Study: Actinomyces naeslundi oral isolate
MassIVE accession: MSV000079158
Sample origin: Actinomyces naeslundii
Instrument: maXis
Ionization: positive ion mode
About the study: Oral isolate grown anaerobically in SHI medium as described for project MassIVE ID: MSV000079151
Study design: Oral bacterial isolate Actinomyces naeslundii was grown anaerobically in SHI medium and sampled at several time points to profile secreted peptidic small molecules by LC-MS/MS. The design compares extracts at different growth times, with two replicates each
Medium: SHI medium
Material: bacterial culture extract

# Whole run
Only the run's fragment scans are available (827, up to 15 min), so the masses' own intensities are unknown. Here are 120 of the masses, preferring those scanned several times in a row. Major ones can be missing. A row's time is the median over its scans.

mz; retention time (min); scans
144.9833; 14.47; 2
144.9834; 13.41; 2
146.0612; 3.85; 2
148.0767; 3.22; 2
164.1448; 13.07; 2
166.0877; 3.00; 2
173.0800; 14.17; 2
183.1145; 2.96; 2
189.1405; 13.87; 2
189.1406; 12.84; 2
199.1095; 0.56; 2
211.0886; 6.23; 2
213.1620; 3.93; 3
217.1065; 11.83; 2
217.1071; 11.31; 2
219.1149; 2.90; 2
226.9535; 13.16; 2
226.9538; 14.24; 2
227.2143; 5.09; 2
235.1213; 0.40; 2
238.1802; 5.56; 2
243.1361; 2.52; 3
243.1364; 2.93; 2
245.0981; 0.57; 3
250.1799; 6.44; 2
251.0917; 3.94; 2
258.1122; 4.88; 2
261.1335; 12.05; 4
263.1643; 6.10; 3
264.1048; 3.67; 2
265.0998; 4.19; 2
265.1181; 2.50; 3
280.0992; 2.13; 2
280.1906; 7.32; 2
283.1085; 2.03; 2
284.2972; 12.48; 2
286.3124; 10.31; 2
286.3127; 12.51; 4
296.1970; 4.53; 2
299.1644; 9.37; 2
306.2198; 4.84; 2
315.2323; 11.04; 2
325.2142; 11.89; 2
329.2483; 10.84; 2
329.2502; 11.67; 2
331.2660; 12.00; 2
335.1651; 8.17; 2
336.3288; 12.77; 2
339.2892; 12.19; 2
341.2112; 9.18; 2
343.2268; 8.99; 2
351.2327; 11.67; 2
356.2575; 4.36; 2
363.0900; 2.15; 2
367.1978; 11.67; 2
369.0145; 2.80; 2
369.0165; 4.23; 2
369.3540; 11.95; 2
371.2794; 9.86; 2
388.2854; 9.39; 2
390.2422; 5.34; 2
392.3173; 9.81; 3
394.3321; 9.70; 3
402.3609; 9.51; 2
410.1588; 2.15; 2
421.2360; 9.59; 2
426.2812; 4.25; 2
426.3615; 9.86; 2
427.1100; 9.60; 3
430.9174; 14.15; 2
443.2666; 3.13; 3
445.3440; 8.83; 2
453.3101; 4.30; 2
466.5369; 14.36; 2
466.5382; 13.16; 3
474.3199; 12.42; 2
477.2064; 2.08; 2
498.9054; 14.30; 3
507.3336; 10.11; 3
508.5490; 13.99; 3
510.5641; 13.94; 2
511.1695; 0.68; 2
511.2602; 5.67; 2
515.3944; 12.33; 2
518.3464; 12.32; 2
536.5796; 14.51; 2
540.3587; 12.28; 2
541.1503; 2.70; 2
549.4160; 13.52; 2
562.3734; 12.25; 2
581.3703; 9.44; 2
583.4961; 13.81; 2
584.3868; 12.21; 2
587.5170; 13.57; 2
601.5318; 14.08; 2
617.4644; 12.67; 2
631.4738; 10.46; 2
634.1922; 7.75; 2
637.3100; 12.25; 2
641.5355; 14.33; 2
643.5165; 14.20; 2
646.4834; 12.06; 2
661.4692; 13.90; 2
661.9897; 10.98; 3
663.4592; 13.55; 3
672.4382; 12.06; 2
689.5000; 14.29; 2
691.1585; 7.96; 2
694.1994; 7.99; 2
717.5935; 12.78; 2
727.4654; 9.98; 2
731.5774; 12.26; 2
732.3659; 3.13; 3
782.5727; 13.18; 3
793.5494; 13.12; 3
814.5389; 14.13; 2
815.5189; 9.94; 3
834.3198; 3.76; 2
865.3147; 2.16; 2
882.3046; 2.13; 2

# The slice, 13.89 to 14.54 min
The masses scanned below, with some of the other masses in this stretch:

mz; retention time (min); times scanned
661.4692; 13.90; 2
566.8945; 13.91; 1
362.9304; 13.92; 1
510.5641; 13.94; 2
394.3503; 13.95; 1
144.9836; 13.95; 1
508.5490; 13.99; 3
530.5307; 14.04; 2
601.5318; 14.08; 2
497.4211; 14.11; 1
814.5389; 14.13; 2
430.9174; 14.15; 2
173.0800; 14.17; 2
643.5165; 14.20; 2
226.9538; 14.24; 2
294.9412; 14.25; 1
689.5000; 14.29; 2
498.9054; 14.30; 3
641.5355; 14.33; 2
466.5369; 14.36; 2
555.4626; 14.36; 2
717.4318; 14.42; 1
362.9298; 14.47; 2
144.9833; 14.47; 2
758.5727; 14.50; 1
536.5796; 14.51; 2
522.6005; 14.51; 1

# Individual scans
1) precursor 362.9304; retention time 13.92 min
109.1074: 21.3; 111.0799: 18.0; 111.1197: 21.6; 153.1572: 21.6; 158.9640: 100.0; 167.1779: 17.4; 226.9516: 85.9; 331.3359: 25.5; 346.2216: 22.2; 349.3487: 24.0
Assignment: Likely inorganic or metal-containing ion. This scan alone may not settle the call.

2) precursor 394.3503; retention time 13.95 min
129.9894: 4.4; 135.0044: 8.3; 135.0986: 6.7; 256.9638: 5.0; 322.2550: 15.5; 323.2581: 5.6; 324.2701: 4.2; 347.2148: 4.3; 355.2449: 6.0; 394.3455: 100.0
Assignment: Ion formula probably C28H44N+. The call may need more than this one scan.

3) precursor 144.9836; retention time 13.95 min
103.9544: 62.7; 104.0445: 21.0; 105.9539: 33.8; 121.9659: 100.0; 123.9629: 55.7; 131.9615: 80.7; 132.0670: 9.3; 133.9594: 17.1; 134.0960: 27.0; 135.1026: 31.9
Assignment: Likely inorganic or metal-containing ion.

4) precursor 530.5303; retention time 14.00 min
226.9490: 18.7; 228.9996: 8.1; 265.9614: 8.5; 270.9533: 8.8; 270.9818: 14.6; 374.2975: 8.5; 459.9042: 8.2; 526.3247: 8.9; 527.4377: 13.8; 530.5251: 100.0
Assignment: Ion formula probably C34H69NNaO+. Another ion of the same compound would help confirm this.

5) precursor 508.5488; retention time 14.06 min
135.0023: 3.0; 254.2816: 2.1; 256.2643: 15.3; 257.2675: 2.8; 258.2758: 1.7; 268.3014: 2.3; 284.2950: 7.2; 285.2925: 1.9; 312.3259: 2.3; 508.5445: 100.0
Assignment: C34H70NO+; most likely C34H69NO as [M+H]+. No structure assigned.

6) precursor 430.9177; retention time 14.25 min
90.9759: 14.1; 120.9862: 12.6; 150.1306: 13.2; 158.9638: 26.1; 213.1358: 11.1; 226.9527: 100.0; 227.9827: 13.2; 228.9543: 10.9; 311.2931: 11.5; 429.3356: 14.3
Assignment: Likely salt cluster ion.

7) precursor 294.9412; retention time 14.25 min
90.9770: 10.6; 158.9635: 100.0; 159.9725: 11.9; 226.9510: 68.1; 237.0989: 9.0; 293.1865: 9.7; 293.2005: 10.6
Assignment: Likely salt cluster ion.

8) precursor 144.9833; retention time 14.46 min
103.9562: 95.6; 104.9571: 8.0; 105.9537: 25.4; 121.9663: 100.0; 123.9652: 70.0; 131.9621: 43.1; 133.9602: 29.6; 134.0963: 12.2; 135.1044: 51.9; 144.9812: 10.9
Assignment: Likely inorganic or metal-containing ion.

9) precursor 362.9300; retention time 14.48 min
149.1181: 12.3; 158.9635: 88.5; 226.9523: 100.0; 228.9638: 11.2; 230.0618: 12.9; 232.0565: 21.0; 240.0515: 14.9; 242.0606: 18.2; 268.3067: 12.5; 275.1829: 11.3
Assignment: Likely salt cluster ion. This scan alone may not settle the call.

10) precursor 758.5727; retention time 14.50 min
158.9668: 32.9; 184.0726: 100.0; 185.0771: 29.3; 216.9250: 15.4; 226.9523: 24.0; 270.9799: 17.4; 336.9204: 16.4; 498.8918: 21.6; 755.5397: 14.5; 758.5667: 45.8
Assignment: C42H81NO8P+; most likely C42H80NO8P as [M+H]+. No structure assigned.

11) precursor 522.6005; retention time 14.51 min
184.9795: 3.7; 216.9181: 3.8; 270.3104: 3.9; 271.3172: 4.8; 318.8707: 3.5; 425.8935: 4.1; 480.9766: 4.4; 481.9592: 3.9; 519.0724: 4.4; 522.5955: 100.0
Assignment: Likely inorganic or metal-containing ion.

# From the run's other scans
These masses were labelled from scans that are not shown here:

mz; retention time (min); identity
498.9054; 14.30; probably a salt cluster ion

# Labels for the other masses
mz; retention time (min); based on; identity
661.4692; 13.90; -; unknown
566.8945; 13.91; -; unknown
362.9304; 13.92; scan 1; probably an inorganic or metal-containing ion
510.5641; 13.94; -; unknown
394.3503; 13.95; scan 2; tentatively C28H44N+
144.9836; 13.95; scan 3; probably an inorganic or metal-containing ion
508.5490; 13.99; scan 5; probably C34H69NO [M+H]+
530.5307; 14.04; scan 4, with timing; probably [M+Na]+ of the molecule that gives 508.5490 (C34H69NO)
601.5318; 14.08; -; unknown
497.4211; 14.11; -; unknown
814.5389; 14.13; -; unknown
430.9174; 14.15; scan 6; probably a salt cluster ion
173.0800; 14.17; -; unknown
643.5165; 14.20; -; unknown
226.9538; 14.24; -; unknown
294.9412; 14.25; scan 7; probably a salt cluster ion
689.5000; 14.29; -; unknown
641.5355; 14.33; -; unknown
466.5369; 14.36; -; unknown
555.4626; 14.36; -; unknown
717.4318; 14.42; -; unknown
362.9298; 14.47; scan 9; probably a salt cluster ion
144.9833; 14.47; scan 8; probably an inorganic or metal-containing ion
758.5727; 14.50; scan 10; probably C42H80NO8P [M+H]+
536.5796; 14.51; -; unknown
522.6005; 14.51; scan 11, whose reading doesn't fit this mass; unknown

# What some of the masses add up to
- At 13.99 min, 2 masses probably come from one molecule, C34H69NO: 508.5490 [M+H]+ and 530.5307 [M+Na]+.